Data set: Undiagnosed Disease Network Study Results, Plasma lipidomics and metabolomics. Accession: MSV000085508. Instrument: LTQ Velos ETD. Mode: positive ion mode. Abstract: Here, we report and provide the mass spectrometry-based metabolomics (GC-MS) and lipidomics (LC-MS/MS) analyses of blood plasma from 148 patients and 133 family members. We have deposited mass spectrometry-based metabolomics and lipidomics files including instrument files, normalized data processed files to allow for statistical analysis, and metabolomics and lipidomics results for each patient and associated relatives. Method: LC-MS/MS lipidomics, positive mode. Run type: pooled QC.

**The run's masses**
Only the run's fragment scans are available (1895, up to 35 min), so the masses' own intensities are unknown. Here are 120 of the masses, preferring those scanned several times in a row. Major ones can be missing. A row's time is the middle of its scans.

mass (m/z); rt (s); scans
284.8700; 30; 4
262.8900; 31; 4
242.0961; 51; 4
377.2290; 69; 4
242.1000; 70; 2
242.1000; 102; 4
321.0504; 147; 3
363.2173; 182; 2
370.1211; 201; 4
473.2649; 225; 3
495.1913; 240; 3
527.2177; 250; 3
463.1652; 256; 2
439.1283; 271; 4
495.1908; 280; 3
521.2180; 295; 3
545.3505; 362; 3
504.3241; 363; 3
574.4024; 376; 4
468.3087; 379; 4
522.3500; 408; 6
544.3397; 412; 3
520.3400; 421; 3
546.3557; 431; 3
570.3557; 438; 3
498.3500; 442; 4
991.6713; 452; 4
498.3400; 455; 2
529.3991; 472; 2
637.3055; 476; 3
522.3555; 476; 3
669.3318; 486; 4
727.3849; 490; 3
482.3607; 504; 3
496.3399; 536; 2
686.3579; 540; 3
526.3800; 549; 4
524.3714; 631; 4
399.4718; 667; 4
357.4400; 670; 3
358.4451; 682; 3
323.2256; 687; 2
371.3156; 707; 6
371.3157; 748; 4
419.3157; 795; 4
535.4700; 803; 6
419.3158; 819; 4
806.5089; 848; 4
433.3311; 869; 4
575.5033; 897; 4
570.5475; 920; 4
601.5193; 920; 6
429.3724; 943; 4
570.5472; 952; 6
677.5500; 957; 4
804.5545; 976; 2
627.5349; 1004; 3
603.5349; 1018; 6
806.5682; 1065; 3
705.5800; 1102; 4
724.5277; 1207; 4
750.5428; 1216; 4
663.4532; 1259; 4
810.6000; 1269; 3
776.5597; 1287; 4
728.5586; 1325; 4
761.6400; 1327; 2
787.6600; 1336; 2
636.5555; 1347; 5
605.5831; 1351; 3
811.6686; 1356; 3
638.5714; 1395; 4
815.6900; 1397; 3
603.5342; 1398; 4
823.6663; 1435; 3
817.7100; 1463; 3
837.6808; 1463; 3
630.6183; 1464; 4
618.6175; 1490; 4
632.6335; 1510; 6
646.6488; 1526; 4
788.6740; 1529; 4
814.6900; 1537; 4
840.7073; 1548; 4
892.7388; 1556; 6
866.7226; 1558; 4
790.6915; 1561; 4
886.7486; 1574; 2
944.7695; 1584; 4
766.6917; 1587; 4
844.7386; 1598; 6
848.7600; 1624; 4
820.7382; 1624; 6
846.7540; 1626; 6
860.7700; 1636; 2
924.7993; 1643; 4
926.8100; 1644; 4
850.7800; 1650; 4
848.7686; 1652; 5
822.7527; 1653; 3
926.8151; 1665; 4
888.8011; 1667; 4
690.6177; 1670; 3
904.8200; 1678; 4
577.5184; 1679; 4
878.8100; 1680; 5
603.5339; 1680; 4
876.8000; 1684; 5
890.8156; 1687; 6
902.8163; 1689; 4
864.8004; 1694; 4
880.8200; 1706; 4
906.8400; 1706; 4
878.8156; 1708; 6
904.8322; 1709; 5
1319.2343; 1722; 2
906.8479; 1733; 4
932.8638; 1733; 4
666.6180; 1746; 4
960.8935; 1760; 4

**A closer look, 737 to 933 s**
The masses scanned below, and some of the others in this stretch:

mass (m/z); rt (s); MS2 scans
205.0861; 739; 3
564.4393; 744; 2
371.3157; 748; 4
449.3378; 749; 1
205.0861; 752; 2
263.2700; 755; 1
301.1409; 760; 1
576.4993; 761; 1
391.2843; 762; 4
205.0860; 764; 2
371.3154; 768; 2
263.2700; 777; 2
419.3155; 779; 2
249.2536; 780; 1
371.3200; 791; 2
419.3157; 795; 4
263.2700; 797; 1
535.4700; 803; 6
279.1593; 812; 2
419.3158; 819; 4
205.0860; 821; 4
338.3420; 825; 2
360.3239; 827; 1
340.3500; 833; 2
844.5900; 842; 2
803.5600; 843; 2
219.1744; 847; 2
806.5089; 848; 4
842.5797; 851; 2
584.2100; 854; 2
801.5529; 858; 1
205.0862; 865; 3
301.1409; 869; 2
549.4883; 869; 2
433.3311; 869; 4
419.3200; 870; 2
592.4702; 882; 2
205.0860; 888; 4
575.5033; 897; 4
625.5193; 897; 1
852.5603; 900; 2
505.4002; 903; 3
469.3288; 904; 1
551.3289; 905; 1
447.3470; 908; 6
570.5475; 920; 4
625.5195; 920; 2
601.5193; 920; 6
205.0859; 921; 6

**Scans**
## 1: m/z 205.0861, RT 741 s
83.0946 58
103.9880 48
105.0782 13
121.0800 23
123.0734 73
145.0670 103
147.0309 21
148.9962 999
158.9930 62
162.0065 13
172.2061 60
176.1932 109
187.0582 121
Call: Ion formula probably C12H13O3+. A better scan would help confirm this. Some main peaks are unassigned, so the spectrum may be mixed.

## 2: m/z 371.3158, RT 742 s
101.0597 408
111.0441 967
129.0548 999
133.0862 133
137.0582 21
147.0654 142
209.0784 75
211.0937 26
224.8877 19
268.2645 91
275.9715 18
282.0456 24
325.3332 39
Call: Tentatively Di(2-ethylhexyl) adipate, CCCCC(CC)COC(=O)CCCCC(=O)OCC(CC)CCCC (C22H42O4, [M+H]+). Confidence 0.67. Likely class: Fatty Acyls.
Ranked candidates for C22H42O4 [M+H]+:
- Di(2-ethylhexyl) adipate, CCCCC(CC)COC(=O)CCCCC(=O)OCC(CC)CCCC 0.67
- Dioctyl adipate, CCCCCCCCOC(=O)CCCCC(=O)OCCCCCCCC 0.11
- none of these 0.22
Annotated peaks:
- 147.0654 C6H11O4+
- 129.0548 C6H9O3+
- 111.0441 C6H7O2+
- 101.0597 C5H9O2+

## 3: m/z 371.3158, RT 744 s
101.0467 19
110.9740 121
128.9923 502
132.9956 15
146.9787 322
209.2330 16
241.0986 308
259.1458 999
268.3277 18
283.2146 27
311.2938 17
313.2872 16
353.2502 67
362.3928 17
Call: Ion formula C22H43O4+; adduct and structure open. A better scan would help confirm this. Some main peaks are unassigned, so the spectrum may be mixed.

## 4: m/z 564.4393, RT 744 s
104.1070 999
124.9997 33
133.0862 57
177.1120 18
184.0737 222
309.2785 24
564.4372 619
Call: Likely formula C30H62NO6P ([M+H]+, ion C30H63NO6P+). Confidence 0.93. Likely class: Glycerophospholipids.
Annotated peaks:
- 564.4372 C30H63NO6P+ precursor
- 184.0737 C5H15NO4P+
- 104.1070 C5H14NO+

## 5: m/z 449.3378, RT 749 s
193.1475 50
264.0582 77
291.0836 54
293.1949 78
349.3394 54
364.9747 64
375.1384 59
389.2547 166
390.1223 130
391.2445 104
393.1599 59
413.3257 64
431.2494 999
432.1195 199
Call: Ion formula probably C26H45N2O4+. A better scan would help confirm this. Some main peaks are unassigned, so the spectrum may be mixed.

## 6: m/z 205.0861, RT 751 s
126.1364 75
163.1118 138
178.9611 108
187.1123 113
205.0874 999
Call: Ion formula probably C12H13O3+. A better scan would help confirm this.

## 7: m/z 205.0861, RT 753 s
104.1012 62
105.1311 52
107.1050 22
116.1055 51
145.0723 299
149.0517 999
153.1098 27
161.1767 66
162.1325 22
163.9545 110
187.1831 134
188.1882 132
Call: Ion formula probably C12H13O3+. A better scan would help confirm this. Some main peaks are unassigned, so the spectrum may be mixed.

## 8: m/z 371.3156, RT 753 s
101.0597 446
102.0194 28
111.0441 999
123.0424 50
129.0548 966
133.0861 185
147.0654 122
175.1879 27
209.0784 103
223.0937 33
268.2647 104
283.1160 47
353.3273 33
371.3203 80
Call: Tentatively Di(2-ethylhexyl) adipate, CCCCC(CC)COC(=O)CCCCC(=O)OCC(CC)CCCC (C22H42O4, [M+H]+). Confidence 0.67. Likely class: Fatty Acyls.
Ranked candidates for C22H42O4 [M+H]+:
- Di(2-ethylhexyl) adipate, CCCCC(CC)COC(=O)CCCCC(=O)OCC(CC)CCCC 0.67
- Dioctyl adipate, CCCCCCCCOC(=O)CCCCC(=O)OCCCCCCCC 0.11
- none of these 0.22
Annotated peaks:
- 147.0654 C6H11O4+
- 129.0548 C6H9O3+
- 111.0441 C6H7O2+
- 101.0597 C5H9O2+

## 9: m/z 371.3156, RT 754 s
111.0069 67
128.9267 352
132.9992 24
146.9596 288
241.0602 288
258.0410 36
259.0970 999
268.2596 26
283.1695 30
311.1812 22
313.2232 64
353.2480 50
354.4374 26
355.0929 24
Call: Ion formula C22H43O4+; adduct and structure open. A better scan would help confirm this. Some main peaks are unassigned, so the spectrum may be mixed.

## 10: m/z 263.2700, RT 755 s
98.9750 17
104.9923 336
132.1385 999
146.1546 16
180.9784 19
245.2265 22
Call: Ion formula probably C14H35N2O2+. A better scan would help confirm this. Confidence 0.72.
Annotated peaks:
- 132.1385 C7H18NO+

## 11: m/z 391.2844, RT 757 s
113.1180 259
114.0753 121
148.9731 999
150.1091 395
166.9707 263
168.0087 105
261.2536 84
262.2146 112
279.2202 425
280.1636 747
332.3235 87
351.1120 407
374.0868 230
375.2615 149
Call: Ion formula probably C24H39O4+. A better scan would help confirm this. Some main peaks are unassigned, so the spectrum may be mixed.

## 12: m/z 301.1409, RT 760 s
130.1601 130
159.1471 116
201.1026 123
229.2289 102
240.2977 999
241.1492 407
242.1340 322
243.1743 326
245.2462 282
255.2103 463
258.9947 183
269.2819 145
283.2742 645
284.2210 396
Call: Ion formula probably C16H22NaO4+. A better scan would help confirm this. Some main peaks are unassigned, so the spectrum may be mixed.

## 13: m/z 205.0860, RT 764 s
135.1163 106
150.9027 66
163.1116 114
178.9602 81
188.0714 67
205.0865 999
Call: Ion formula probably C12H13O3+. A better scan would help confirm this.

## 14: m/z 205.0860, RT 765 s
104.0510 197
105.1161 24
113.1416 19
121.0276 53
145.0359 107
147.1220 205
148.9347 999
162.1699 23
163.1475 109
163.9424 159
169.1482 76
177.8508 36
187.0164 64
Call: Ion formula probably C12H13O3+. A better scan would help confirm this. Some main peaks are unassigned, so the spectrum may be mixed.

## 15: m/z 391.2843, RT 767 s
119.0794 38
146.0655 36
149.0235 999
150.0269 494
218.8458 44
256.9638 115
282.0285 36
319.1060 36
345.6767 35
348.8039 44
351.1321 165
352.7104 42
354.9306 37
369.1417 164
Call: Likely formula C24H38O4 ([M+H]+, ion C24H39O4+). Confidence 0.74. Likely class: Benzene and substituted derivatives.
Ranked candidates for C24H38O4 [M+H]+:
- Dioctyl Phthalate, CCCCCCCCOC(=O)c1ccccc1C(=O)OCCCCCCCC 0.06
- Di-n-2-propylpentylphthalate, CCCC(CCC)COC(=O)c1ccccc1C(=O)OCC(CCC)CCC 0.05
- Diisooctyl phthalate, CC(C)CCCCCOC(=O)c1ccccc1C(=O)OCCCCCC(C)C 0.05
- none of these 0.84
Annotated peaks:
- 149.0235 C8H5O3+

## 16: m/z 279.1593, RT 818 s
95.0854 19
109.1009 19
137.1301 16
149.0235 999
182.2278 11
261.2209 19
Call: [M+H]+ of C16H22O4; a weak lead is Dibutyl phthalate, CCCCOC(=O)c1ccccc1C(=O)OCCCC or something close to it. Confidence 0.52. Likely class: Benzene and substituted derivatives.
Annotated peaks:
- 149.0235 C8H5O3+

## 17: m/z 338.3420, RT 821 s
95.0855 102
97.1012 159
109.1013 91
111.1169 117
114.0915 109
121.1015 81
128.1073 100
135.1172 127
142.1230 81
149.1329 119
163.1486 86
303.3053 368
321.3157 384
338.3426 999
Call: C22H43NO, seen as [M+H]+: FA 22:1 amide. Belongs to fatty acid amide.
Annotated peaks:
- 338.3426 C22H44NO+ precursor
- 321.3157 C22H41O+ (loss of NH3)
- 303.3053 C22H39+ (loss of H2O + NH3)
- 163.1486 C12H19+
- 149.1329 C11H17+
- 142.1230 C8H16NO+
- 135.1172 C10H15+
- 128.1073 C7H14NO+
- 121.1015 C9H13+
- 114.0915 C6H12NO+
- 111.1169 C8H15+
- 109.1013 C8H13+
- 97.1012 C7H13+

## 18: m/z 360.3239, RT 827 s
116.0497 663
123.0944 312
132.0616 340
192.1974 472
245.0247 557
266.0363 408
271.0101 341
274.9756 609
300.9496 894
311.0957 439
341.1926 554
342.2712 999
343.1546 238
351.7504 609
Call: Comes out with scan 17, and the two masses fit one molecule, C22H43NO, as [M+H]+ there and [M+Na]+ here. That would make the ion C22H43NNaO+.

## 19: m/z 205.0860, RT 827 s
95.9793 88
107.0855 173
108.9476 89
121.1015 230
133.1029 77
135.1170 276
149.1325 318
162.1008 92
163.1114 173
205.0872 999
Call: Ion formula C12H13O3+; adduct and structure open. A better scan would help confirm this.

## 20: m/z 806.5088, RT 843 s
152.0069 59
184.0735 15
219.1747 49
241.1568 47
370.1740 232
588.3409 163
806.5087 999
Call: [M+Na]+ of C48H69N3O6; a weak lead is CC(C)Cc1cc(Cn2c(=O)n(Cc3cc(CC(C)C)c(O)c(C(C)(C)C)c3)c(=O)n(Cc3cc(CC(C)C)c(O)c(C(C)(C)C)c3)c2=O)cc(C(C)(C)C)c1O or something close to it. Confidence 0.51. Likely class: Benzene and substituted derivatives.
Annotated peaks:
- 806.5087 C48H69N3NaO6+ precursor
- 370.1740 C18H25N3NaO4+
- 241.1568 C15H22NaO+
- 219.1747 C15H23O+
- 152.0069 C3H3N3NaO3+

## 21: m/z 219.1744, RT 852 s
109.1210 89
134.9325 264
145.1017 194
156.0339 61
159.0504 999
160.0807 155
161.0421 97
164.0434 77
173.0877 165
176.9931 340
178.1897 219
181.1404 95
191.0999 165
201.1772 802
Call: Ion formula probably C15H23O+. A better scan would help confirm this. Some main peaks are unassigned, so the spectrum may be mixed.

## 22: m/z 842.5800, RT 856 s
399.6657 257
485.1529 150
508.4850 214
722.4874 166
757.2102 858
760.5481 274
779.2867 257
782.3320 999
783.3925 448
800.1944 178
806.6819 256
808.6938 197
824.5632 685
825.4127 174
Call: Ion formula probably C50H76N5O6+. This ion alone may not settle the call.

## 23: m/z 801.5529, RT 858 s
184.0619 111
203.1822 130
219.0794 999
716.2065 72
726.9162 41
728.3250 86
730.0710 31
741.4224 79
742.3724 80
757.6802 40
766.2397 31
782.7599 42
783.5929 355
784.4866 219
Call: [M+NH4]+ of C48H69N3O6; a weak lead is Irganox 3114, CC(C)(C)c1cc(Cn2c(=O)n(Cc3cc(C(C)(C)C)c(O)c(C(C)(C)C)c3)c(=O)n(Cc3cc(C(C)(C)C)c(O)c(C(C)(C)C)c3)c2=O)cc(C(C)(C)C)c1O or something close to it. A better scan would help confirm this. Confidence 0.67.
Ranked candidates for C48H69N3O6 [M+NH4]+:
- Irganox 3114, CC(C)(C)c1cc(Cn2c(=O)n(Cc3cc(C(C)(C)C)c(O)c(C(C)(C)C)c3)c(=O)n(Cc3cc(C(C)(C)C)c(O)c(C(C)(C)C)c3)c2=O)cc(C(C)(C)C)c1O 0.31
- none of these 0.69

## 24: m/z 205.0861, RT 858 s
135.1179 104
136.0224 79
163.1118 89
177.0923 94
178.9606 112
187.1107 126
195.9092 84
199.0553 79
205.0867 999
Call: Ion formula probably C12H13O3+. A better scan would help confirm this.

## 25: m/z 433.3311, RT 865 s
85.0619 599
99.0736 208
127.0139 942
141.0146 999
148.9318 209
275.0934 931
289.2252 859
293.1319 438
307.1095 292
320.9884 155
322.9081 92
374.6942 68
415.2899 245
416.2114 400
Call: Ion formula probably C27H45O4+. A better scan would help confirm this. Some main peaks are unassigned, so the spectrum may be mixed.

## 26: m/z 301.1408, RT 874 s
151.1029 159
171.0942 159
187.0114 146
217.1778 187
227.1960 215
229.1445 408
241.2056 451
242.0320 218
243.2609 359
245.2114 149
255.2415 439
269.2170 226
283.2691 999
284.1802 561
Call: Ion formula probably C16H22NaO4+. Some main peaks are unassigned, so the spectrum may be mixed.

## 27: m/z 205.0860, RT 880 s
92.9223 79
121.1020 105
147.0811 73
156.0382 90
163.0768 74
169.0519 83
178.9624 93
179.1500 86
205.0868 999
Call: Ion formula probably C12H13O3+. A better scan would help confirm this.

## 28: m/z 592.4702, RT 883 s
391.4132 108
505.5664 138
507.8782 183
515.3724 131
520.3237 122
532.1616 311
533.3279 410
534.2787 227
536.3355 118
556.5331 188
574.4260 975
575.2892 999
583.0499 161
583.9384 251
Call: Ion formula C32H67NO6P+; adduct and structure open. A better scan would help confirm this. Some main peaks are unassigned, so the spectrum may be mixed.

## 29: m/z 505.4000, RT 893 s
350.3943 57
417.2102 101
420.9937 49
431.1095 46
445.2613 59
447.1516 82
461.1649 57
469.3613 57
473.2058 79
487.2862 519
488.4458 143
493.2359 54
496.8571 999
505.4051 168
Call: Ion formula probably C30H53N2O4+. A better scan would help confirm this. Some main peaks are unassigned, so the spectrum may be mixed.

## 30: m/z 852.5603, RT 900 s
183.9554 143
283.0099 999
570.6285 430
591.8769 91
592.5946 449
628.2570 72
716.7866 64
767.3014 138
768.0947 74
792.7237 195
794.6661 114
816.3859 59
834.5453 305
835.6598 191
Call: Ion formula probably C43H83NO13P+. This ion alone may not settle the call. Confidence 0.78.
Annotated peaks:
- 834.5453 C43H81NO12P+ (loss of H2O)
- 283.0099 C11H7O9+

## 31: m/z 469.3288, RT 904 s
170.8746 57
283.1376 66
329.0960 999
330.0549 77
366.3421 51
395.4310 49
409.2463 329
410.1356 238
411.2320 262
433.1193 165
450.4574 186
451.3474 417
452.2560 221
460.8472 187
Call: Ion formula probably C28H46NaO4+. This ion alone may not settle the call.

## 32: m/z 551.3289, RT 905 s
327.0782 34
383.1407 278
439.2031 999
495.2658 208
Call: Tentatively bis(2,4-ditert-butylphenyl) phenyl phosphate, CC(C)(C)c1ccc(OP(=O)(Oc2ccccc2)Oc2ccc(C(C)(C)C)cc2C(C)(C)C)c(C(C)(C)C)c1 (C34H47O4P, [M+H]+). Confidence 0.55. Likely class: Organic phosphoric acids and derivatives.
Ranked candidates for C34H47O4P [M+H]+:
- bis(2,4-ditert-butylphenyl) phenyl phosphate, CC(C)(C)c1ccc(OP(=O)(Oc2ccccc2)Oc2ccc(C(C)(C)C)cc2C(C)(C)C)c(C(C)(C)C)c1 0.55
- none of these 0.45
Annotated peaks:
- 495.2658 C30H40O4P+ (loss of C4H8)
- 439.2031 C26H32O4P+
- 383.1407 C22H24O4P+

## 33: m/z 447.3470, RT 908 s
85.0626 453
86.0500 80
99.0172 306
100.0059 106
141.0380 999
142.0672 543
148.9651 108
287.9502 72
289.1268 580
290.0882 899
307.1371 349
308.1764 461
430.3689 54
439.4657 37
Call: Ion formula probably C28H47O4+. A better scan would help confirm this. Some main peaks are unassigned, so the spectrum may be mixed.

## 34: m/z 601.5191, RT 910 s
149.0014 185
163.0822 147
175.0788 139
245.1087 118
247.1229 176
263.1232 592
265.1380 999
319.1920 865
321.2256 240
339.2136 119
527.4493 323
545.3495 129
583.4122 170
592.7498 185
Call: Ion formula probably C39H69O4+. A better scan would help confirm this. Some main peaks are unassigned, so the spectrum may be mixed.

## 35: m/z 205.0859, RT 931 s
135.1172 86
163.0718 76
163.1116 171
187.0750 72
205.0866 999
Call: Ion formula probably C12H13O3+.

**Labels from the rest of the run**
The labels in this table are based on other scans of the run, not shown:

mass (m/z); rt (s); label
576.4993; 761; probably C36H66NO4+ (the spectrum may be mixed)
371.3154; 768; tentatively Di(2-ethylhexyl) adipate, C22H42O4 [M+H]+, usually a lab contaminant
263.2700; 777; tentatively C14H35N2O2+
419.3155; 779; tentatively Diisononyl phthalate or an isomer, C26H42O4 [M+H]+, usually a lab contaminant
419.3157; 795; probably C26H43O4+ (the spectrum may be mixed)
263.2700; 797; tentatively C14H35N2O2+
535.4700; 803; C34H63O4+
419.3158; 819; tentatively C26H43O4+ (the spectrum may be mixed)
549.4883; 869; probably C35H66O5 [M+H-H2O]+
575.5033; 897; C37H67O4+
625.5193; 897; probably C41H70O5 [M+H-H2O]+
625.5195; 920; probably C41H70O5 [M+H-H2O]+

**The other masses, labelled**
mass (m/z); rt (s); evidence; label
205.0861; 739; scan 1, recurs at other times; tentatively C12H13O3+ (the spectrum may be mixed) (perhaps background, or a peak's tail)
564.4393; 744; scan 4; probably C30H62NO6P [M+H]+
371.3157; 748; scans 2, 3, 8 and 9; tentatively Di(2-ethylhexyl) adipate, C22H42O4 [M+H]+, usually a lab contaminant
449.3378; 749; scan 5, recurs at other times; tentatively C26H45N2O4+ (the spectrum may be mixed) (perhaps background, or a peak's tail)
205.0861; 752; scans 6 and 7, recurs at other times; tentatively C12H13O3+ (perhaps background, or a peak's tail)
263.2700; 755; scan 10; tentatively C14H35N2O2+
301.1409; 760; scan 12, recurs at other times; tentatively C16H22NaO4+ (the spectrum may be mixed) (perhaps background, or a peak's tail)
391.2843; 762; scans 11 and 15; probably C24H38O4 [M+H]+
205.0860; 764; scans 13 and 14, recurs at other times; tentatively C12H13O3+ (perhaps background, or a peak's tail)
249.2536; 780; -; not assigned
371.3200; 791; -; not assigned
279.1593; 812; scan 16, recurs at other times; tentatively Dibutyl phthalate or an isomer, C16H22O4 [M+H]+, usually a lab contaminant (perhaps background, or a peak's tail)
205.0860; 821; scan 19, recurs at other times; probably C12H13O3+ (perhaps background, or a peak's tail)
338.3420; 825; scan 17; putatively FA 22:1 amide, C22H43NO [M+H]+, usually a lab contaminant
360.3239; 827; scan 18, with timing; probably [M+Na]+ of the molecule that gives 338.3420 (putatively FA 22:1 amide), usually a lab contaminant
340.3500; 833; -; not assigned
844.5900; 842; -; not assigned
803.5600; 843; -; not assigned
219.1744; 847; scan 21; tentatively C15H23O+ (the spectrum may be mixed)
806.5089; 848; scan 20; tentatively CC(C)Cc1cc(Cn2c(=O)n(Cc3cc(CC(C)C)c(O)c(C(C)(C)C)c3)c(=O)n(Cc3cc(CC(C)C)c(O)c(C(C)(C)C)c3)c2=O)cc(C(C)(C)C)c1O or an isomer, C48H69N3O6 [M+Na]+, usually a lab contaminant
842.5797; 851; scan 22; tentatively C50H76N5O6+
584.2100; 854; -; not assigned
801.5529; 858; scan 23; tentatively Irganox 3114 or an isomer, C48H69N3O6 [M+NH4]+, usually a lab contaminant
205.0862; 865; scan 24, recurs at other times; tentatively C12H13O3+ (perhaps background, or a peak's tail)
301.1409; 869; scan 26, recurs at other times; tentatively C16H22NaO4+ (the spectrum may be mixed) (perhaps background, or a peak's tail)
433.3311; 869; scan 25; tentatively C27H45O4+ (the spectrum may be mixed)
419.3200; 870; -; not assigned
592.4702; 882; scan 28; probably C32H67NO6P+ (the spectrum may be mixed)
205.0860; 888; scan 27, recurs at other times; tentatively C12H13O3+ (perhaps background, or a peak's tail)
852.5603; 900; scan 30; tentatively C43H83NO13P+
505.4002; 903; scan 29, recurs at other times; tentatively C30H53N2O4+ (the spectrum may be mixed) (perhaps background, or a peak's tail)
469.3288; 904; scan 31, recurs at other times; tentatively C28H46NaO4+ (perhaps background, or a peak's tail)
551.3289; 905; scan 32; tentatively bis(2,4-ditert-butylphenyl) phenyl phosphate, C34H47O4P [M+H]+, usually a lab contaminant
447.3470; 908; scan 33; tentatively C28H47O4+ (the spectrum may be mixed)
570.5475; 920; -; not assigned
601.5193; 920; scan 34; tentatively C39H69O4+ (the spectrum may be mixed)
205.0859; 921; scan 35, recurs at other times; tentatively C12H13O3+ (perhaps background, or a peak's tail)

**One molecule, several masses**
- At 825 s, 2 masses probably come from one molecule, putatively FA 22:1 amide (C22H43NO), usually a lab contaminant: 338.3420 [M+H]+ and 360.3239 [M+Na]+.